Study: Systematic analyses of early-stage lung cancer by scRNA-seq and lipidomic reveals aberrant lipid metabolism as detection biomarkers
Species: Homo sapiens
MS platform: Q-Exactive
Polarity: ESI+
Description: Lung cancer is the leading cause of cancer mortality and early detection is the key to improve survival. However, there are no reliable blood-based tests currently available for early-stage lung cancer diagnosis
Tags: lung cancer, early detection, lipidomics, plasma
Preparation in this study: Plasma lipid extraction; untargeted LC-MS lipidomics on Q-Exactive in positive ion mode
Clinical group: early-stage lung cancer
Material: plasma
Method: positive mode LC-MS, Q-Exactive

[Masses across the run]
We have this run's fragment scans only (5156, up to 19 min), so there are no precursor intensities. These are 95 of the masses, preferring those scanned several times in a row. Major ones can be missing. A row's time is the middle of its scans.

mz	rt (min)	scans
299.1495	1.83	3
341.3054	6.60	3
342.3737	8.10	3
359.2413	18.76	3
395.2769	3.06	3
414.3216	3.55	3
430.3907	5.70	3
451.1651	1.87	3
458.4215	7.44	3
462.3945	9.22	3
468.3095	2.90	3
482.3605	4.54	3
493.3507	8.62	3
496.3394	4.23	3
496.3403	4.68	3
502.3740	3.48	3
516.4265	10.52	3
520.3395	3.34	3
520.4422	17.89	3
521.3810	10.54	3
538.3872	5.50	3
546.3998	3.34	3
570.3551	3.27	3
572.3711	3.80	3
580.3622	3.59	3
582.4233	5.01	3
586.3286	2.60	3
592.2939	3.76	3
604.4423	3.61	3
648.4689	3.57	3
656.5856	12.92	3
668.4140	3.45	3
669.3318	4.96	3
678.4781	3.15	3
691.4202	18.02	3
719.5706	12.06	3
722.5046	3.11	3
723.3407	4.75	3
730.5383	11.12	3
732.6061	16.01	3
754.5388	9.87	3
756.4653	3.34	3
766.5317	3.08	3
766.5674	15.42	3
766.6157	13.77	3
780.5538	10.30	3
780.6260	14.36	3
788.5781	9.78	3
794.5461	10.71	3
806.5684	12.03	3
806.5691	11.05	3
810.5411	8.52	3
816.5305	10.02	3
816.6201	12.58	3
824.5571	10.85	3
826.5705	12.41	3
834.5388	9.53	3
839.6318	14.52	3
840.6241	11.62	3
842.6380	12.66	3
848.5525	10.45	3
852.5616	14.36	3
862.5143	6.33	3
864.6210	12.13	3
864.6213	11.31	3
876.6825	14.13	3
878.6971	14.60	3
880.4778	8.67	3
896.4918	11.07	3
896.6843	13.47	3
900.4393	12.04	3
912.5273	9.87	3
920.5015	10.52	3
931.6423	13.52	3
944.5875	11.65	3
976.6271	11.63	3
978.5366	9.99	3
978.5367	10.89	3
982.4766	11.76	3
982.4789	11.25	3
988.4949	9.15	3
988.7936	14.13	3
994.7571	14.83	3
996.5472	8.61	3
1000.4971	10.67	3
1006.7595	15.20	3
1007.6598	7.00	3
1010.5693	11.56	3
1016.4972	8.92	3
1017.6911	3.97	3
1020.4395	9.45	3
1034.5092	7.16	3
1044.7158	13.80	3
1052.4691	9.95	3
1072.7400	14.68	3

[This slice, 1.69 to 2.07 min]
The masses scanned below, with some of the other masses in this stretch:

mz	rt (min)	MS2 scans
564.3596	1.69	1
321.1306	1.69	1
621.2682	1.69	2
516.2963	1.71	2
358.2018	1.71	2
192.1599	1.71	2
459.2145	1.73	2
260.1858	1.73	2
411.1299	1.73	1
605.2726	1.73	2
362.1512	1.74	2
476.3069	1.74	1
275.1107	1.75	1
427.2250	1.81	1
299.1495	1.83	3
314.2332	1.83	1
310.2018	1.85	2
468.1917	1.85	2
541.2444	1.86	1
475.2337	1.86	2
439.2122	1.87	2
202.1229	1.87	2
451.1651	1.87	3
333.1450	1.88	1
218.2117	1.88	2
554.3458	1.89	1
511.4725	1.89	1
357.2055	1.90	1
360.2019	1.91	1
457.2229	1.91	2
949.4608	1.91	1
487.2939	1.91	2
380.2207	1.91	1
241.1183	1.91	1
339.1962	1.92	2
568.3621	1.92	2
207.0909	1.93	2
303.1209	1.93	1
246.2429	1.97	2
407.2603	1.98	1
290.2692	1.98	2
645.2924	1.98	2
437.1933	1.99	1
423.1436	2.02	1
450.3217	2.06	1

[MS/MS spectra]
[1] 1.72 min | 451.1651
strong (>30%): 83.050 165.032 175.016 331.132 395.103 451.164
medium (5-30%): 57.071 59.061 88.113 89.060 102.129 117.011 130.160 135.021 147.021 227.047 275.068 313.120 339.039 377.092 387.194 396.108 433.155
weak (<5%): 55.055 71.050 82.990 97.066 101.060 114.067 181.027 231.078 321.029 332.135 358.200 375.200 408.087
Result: Tentative composition C19H33O8P2+.
Peaks:
m/z 451.164 precursor
m/z 433.155 C19H31O7P2+ loss of H2O
m/z 395.103 C15H25O8P2+ loss of C4H8
m/z 377.092 C15H23O7P2+ loss of C4H10O
m/z 339.039 C11H17O8P2+ loss of C8H16
m/z 313.120 C15H22O5P+ loss of C4H11O3P
m/z 231.078 C10H16O4P+
m/z 227.047 C10H12O4P+
m/z 175.016 C6H8O4P+
m/z 165.032 C5H10O4P+
m/z 147.021 C5H8O3P+
m/z 135.021 C4H8O3P+
m/z 89.060 C4H9O2+
m/z 83.050 C5H7O+
m/z 82.990 H4O3P+
m/z 57.071 C4H9+

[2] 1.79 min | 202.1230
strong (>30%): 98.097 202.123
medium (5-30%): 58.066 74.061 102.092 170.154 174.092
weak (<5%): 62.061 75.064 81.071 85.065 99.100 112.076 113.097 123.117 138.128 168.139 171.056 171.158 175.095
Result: Tentative composition C13H16NO+. A better scan would help confirm this.
Structure candidates for C13H15NO [M+H]+, most likely first:
6-ethoxy-2,4-dimethylquinoline, CCOc1ccc2nc(C)cc(C)c2c1 24%
something else 76%
Peaks:
m/z 202.123 precursor
m/z 174.092 C11H12NO+ loss of C2H4
m/z 112.076 C6H10NO+ loss of C7H6
m/z 102.092 C5H12NO+ loss of C8H4
m/z 98.097 C6H12N+ loss of C7H4O
m/z 74.061 C3H8NO+ loss of C10H8
m/z 58.066 C3H8N+ loss of C10H8O

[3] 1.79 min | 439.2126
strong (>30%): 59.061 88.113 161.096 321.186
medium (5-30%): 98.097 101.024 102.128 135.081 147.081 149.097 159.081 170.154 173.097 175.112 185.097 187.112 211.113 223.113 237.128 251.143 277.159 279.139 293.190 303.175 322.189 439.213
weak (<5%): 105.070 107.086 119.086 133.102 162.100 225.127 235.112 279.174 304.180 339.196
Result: Tentative composition C26H31O6+.
Peaks:
m/z 439.213 precursor
m/z 339.196 C22H27O3+ loss of C4H4O3
m/z 321.186 C22H25O2+ loss of C4H6O4
m/z 303.175 C22H23O+ loss of C4H8O5
m/z 293.190 C21H25O+ loss of C5H6O5
m/z 279.174 C20H23O+ loss of C6H8O5
m/z 279.139 C19H19O2+ loss of C7H12O4
m/z 277.159 C20H21O+ loss of C6H10O5
m/z 251.143 C18H19O+ loss of C8H12O5
m/z 237.128 C17H17O+
m/z 235.112 C17H15O+
m/z 223.113 C16H15O+
m/z 211.113 C15H15O+
m/z 187.112 C13H15O+
m/z 185.097 C13H13O+
m/z 175.112 C12H15O+
m/z 173.097 C12H13O+
m/z 161.096 C11H13O+
m/z 159.081 C11H11O+
m/z 149.097 C10H13O+
m/z 147.081 C10H11O+
m/z 135.081 C9H11O+
m/z 105.070 C8H9+
m/z 101.024 C4H5O3+

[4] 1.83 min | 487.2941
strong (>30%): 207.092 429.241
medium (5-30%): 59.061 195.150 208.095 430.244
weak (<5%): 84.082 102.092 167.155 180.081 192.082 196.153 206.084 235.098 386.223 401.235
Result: Tentative composition C27H35N8O+.
Peaks:
m/z 429.241 C25H29N6O+ loss of C2H6N2
m/z 207.092 C14H11N2+
m/z 195.150 C11H19N2O+
m/z 180.081 C13H10N+
m/z 59.061 C2H7N2+

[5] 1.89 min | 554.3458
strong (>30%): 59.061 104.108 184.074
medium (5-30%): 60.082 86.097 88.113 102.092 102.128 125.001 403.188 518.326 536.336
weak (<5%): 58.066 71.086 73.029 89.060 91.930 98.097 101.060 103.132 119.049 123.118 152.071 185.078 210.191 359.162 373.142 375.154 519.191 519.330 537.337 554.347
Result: Tentatively the lipid PC 18:0;O (C26H52NO9P, [M+H]+).
Peaks:
m/z 554.347 precursor
m/z 536.336 C26H51NO8P+ loss of H2O
m/z 518.326 C26H49NO7P+ loss of 2 H2O
m/z 125.001 C2H6O4P+
m/z 104.108 C5H14NO+
m/z 102.128 C6H16N+
m/z 102.092 C5H12NO+
m/z 88.113 C5H14N+
m/z 86.097 C5H12N+
m/z 60.082 C3H10N+

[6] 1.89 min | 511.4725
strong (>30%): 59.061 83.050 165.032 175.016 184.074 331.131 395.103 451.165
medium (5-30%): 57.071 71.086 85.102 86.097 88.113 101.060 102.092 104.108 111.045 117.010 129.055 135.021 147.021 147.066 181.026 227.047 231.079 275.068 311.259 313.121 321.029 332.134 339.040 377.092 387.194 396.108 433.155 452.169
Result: Low-mass fragments fit 104.108 C5H14NO+, 88.113 C5H14N+, 86.097 C5H12N+, 85.102 C6H13+, 71.086 C5H11+, 59.061 C2H7N2+, 57.071 C4H9+. Formula: undetermined. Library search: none.

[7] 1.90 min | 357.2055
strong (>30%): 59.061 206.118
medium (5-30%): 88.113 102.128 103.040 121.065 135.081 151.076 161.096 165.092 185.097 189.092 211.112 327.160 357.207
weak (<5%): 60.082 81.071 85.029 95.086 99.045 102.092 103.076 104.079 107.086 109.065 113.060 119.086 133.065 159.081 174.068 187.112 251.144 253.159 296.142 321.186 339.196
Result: Tentative composition C22H29O4+. A better scan would help confirm this. Some main peaks are unassigned, so the spectrum may be mixed.

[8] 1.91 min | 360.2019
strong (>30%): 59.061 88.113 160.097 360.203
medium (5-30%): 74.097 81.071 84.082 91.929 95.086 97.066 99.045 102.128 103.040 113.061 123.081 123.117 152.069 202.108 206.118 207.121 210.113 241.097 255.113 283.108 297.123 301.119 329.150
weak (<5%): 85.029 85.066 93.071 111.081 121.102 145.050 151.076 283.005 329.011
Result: Tentative composition C17H30NO7+. This spectrum alone may not be enough to confirm it.
Peaks:
m/z 360.203 precursor
m/z 255.113 C12H17NO5+•
m/z 210.113 C11H16NO3+ loss of C6H14O4
m/z 202.108 C9H16NO4+ loss of C8H14O3
m/z 160.097 C7H14NO3+
m/z 151.076 C9H11O2+
m/z 145.050 C6H9O4+
m/z 123.117 C9H15+
m/z 123.081 C8H11O+
m/z 121.102 C9H13+
m/z 113.061 C6H9O2+
m/z 111.081 C7H11O+
m/z 103.040 C4H7O3+
m/z 99.045 C5H7O2+
m/z 97.066 C6H9O+
m/z 95.086 C7H11+
m/z 93.071 C7H9+
m/z 85.066 C5H9O+
m/z 85.029 C4H5O2+
m/z 81.071 C6H9+

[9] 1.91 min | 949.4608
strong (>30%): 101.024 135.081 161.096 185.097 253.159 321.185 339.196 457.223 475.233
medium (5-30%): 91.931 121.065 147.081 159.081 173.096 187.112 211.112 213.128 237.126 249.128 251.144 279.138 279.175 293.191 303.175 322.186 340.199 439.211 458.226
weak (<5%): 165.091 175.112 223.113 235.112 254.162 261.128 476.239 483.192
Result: Tentative composition C52H69O16+. This ion alone may not settle the call.
Peaks:
m/z 457.223 C26H33O7+
m/z 339.196 C22H27O3+
m/z 321.185 C22H25O2+
m/z 303.175 C22H23O+
m/z 293.191 C21H25O+
m/z 279.175 C20H23O+
m/z 279.138 C19H19O2+
m/z 261.128 C19H17O+
m/z 253.159 C18H21O+
m/z 251.144 C18H19O+
m/z 249.128 C18H17O+
m/z 235.112 C17H15O+
m/z 223.113 C16H15O+
m/z 213.128 C15H17O+
m/z 211.112 C15H15O+
m/z 187.112 C13H15O+
m/z 185.097 C13H13O+
m/z 173.096 C12H13O+
m/z 161.096 C11H13O+
m/z 159.081 C11H11O+
m/z 147.081 C10H11O+
m/z 135.081 C9H11O+
m/z 121.065 C8H9O+
m/z 101.024 C4H5O3+

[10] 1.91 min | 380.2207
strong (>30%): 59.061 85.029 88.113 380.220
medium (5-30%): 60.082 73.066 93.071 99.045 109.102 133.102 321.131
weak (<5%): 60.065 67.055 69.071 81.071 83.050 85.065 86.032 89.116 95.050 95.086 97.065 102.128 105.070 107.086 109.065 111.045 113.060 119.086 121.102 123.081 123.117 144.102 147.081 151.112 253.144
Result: Low-mass fragments fit 133.102 C10H13+, 109.102 C8H13+, 93.071 C7H9+, 88.113 C5H14N+, 85.029 C4H5O2+, 73.066 C4H9O+, 60.082 C3H10N+, 59.061 C2H7N2+. Formula: undetermined. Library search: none.

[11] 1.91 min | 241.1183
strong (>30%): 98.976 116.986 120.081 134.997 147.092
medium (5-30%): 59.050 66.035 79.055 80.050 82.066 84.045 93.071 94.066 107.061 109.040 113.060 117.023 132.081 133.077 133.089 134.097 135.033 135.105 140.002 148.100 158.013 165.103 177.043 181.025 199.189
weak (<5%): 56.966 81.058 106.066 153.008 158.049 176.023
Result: Probably not a sample metabolite as such: calcium adduct ion, CaC5H21N4O4+.

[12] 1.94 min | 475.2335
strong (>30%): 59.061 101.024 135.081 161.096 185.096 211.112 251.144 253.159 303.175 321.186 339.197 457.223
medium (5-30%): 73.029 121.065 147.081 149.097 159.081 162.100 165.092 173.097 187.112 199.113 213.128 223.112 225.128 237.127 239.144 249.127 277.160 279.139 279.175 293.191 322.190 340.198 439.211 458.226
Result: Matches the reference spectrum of Methylprednisolone hemisuccinate. Formula C26H34O8, ion [M+H]+, structure CC1CC2C(C(O)CC3(C)C2CCC3(O)C(=O)COC(=O)CCC(=O)O)C2(C)C=CC(=O)C=C12. Could also be CC1=C2CC(=O)C=CC2(C)C2C(O)CC3(C)C(CCC3(O)C(=O)COC(=O)CCC(=O)O)C2C1.
Peaks:
m/z 457.223 C26H33O7+ loss of H2O
m/z 339.197 C22H27O3+ loss of C4H8O5
m/z 321.186 C22H25O2+ loss of C4H10O6
m/z 293.191 C21H25O+ loss of C5H10O7
m/z 279.175 C20H23O+ loss of C6H12O7
m/z 279.139 C19H19O2+ loss of C7H16O6
m/z 277.160 C20H21O+ loss of C6H14O7
m/z 253.159 C18H21O+
m/z 251.144 C18H19O+
m/z 249.127 C18H17O+
m/z 239.144 C17H19O+
m/z 237.127 C17H17O+
m/z 225.128 C16H17O+
m/z 223.112 C16H15O+
m/z 213.128 C15H17O+
m/z 211.112 C15H15O+
m/z 199.113 C14H15O+
m/z 187.112 C13H15O+
m/z 185.096 C13H13O+
m/z 173.097 C12H13O+
m/z 165.092 C10H13O2+
m/z 161.096 C11H13O+
m/z 159.081 C11H11O+
m/z 149.097 C10H13O+
m/z 147.081 C10H11O+
m/z 135.081 C9H11O+
m/z 121.065 C8H9O+
m/z 101.024 C4H5O3+

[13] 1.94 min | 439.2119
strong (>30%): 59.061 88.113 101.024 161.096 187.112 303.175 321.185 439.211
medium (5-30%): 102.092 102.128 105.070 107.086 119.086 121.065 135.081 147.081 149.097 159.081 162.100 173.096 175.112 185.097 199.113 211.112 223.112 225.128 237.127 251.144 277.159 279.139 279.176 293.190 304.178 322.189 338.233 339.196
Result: Comes out with scan 12, and together they fit one molecule, C26H34O8, as [M+H]+ there and [M+H-2H2O]+ here. The ion is then C26H31O6+.
Peaks:
m/z 439.211 precursor
m/z 339.196 C22H27O3+ loss of C4H4O3
m/z 321.185 C22H25O2+ loss of C4H6O4
m/z 303.175 C22H23O+ loss of C4H8O5
m/z 293.190 C21H25O+ loss of C5H6O5
m/z 279.176 C20H23O+ loss of C6H8O5
m/z 279.139 C19H19O2+ loss of C7H12O4
m/z 277.159 C20H21O+ loss of C6H10O5
m/z 251.144 C18H19O+ loss of C8H12O5
m/z 237.127 C17H17O+
m/z 225.128 C16H17O+
m/z 223.112 C16H15O+
m/z 211.112 C15H15O+
m/z 199.113 C14H15O+
m/z 187.112 C13H15O+
m/z 185.097 C13H13O+
m/z 175.112 C12H15O+
m/z 173.096 C12H13O+
m/z 161.096 C11H13O+
m/z 159.081 C11H11O+
m/z 149.097 C10H13O+
m/z 147.081 C10H11O+
m/z 135.081 C9H11O+
m/z 121.065 C8H9O+
m/z 119.086 C9H11+
m/z 107.086 C8H11+
m/z 105.070 C8H9+
m/z 101.024 C4H5O3+

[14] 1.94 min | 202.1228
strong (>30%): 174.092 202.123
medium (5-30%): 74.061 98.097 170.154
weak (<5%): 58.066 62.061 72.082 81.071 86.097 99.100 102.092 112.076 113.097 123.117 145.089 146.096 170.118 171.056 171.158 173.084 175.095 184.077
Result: Tentative composition C13H16NO+. A better scan would help confirm this.
Structure candidates for C13H15NO [M+H]+, most likely first:
6-ethoxy-2,4-dimethylquinoline, CCOc1ccc2nc(C)cc(C)c2c1 24%
something else 76%
Peaks:
m/z 202.123 precursor
m/z 174.092 C11H12NO+ loss of C2H4
m/z 98.097 C6H12N+ loss of C7H4O
m/z 74.061 C3H8NO+ loss of C10H8
m/z 58.066 C3H8N+ loss of C10H8O

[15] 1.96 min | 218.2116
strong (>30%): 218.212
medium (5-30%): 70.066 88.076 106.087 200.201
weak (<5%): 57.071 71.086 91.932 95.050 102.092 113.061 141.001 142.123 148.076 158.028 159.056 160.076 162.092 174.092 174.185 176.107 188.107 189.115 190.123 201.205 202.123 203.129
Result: C12H28NO2+; most likely C12H27NO2 as [M+H]+. No structure assigned. Likely class: Organonitrogen compounds.
Structure candidates for C12H27NO2 [M+H]+, most likely first:
2-[2-hydroxyethyl(octyl)amino]ethanol, CCCCCCCCN(CCO)CCO 44%
something else 56%
Peaks:
m/z 218.212 precursor
m/z 200.201 C12H26NO+ loss of H2O
m/z 174.185 C10H24NO+ loss of C2H4O
m/z 106.087 C4H12NO2+ loss of C8H16
m/z 102.092 C5H12NO+ loss of C7H16O
m/z 88.076 C4H10NO+ loss of C8H18O
m/z 71.086 C5H11+ loss of C7H17NO2
m/z 70.066 C4H8N+
m/z 57.071 C4H9+ loss of C8H19NO2

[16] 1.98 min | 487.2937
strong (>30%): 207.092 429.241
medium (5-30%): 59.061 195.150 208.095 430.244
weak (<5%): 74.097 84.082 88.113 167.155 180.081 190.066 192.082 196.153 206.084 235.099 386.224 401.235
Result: Tentative composition C27H35N8O+.
Peaks:
m/z 429.241 C25H29N6O+ loss of C2H6N2
m/z 207.092 C14H11N2+
m/z 195.150 C11H19N2O+
m/z 59.061 C2H7N2+

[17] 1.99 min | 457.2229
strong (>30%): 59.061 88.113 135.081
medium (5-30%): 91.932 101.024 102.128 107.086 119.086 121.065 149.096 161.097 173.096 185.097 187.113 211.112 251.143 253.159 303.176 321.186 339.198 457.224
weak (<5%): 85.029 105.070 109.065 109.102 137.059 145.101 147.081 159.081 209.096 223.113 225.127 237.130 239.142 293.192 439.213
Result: Appears at about the same time as scan 12, and the two masses fit one molecule, C26H34O8, as [M+H]+ there and [M+H-H2O]+ here. That would make the ion C26H33O7+.

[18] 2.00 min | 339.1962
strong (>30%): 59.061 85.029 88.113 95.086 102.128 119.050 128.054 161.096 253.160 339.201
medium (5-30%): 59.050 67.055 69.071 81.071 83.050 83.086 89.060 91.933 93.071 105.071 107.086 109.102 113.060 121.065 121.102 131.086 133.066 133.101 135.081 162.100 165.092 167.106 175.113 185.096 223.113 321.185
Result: Low-mass fragments fit 133.101 C10H13+, 131.086 C10H11+, 121.102 C9H13+, 109.102 C8H13+, 107.086 C8H11+, 105.071 C8H9+, 102.128 C6H16N+, 95.086 C7H11+, 93.071 C7H9+, 89.060 C4H9O2+, 88.113 C5H14N+, 85.029 C4H5O2+, 83.086 C6H11+, 81.071 C6H9+, 69.071 C5H9+, 67.055 C5H7+, 59.061 C2H7N2+, 59.050 C3H7O+. Formula: undetermined. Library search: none.

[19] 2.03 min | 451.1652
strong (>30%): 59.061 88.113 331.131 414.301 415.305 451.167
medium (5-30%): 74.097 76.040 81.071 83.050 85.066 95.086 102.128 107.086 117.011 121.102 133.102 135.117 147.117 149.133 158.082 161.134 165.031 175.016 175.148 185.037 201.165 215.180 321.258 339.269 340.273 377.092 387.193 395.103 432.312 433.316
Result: Mass differences fit C4H8 to 395.103. Low-mass fragments fit 161.134 C12H17+, 135.117 C10H15+, 133.102 C10H13+, 121.102 C9H13+, 107.086 C8H11+, 102.128 C6H16N+, 95.086 C7H11+, 88.113 C5H14N+, 81.071 C6H9+, 76.040 C2H6NO2+, 74.097 C4H12N+, 59.061 C2H7N2+. Formula: undetermined. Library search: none.

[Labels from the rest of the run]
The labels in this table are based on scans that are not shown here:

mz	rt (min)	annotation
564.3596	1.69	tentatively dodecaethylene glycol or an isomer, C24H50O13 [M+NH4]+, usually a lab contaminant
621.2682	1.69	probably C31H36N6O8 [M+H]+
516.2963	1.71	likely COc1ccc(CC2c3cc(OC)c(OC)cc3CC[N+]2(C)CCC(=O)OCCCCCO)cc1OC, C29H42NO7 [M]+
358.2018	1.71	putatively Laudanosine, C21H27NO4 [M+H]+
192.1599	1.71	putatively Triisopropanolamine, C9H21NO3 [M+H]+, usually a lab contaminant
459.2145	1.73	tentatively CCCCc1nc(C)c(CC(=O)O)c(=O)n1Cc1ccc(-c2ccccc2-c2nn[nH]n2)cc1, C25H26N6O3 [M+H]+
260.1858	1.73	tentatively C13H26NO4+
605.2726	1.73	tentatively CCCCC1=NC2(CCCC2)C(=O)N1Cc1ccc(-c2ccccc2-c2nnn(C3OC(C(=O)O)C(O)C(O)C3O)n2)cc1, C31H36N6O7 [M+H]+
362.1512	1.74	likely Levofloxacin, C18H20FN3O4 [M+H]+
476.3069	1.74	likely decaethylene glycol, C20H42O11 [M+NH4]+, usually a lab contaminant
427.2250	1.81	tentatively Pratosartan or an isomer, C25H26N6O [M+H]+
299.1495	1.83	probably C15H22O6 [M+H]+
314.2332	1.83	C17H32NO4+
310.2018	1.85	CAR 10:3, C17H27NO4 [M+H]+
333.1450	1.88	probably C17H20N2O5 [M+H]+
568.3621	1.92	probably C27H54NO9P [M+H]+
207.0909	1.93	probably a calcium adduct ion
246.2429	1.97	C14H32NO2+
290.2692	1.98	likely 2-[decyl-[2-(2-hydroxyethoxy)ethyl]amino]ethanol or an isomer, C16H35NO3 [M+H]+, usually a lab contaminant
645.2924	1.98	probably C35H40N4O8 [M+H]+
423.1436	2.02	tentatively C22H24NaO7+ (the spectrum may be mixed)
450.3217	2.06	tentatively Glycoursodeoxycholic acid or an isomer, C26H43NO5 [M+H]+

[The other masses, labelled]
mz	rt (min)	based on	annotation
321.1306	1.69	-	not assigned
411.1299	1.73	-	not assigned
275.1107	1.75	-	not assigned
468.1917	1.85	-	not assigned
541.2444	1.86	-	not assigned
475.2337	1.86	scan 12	putatively Methylprednisolone hemisuccinate or an isomer, C26H34O8 [M+H]+
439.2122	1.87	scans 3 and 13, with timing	probably [M+H-2H2O]+ of the molecule that gives 475.2337 (putatively Methylprednisolone hemisuccinate or an isomer)
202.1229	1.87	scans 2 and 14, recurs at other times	tentatively C13H16NO+ (perhaps background, or a peak's tail)
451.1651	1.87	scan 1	tentatively C19H33O8P2+
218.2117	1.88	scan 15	probably C12H27NO2 [M+H]+
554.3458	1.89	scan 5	tentatively PC 18:0;O, C26H52NO9P [M+H]+
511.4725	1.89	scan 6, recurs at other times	not assigned (perhaps background, or a peak's tail)
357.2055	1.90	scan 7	tentatively C22H29O4+ (the spectrum may be mixed)
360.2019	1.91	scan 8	tentatively C17H30NO7+
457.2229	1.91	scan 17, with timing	probably [M+H-H2O]+ of the molecule that gives 475.2337 (putatively Methylprednisolone hemisuccinate or an isomer)
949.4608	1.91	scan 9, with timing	probably [2M+H]+ of the molecule that gives 475.2337 (putatively Methylprednisolone hemisuccinate or an isomer)
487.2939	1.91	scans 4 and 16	tentatively C27H35N8O+
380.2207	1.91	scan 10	not assigned
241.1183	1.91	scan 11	probably a calcium adduct ion
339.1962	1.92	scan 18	not assigned
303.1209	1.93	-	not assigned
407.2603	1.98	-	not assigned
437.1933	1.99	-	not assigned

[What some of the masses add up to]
- At 1.86 min, 4 masses probably come from one molecule, putatively Methylprednisolone hemisuccinate or an isomer (C26H34O8): 475.2337 [M+H]+, 457.2229 [M+H-H2O]+, 439.2122 [M+H-2H2O]+ and 949.4608 [2M+H]+.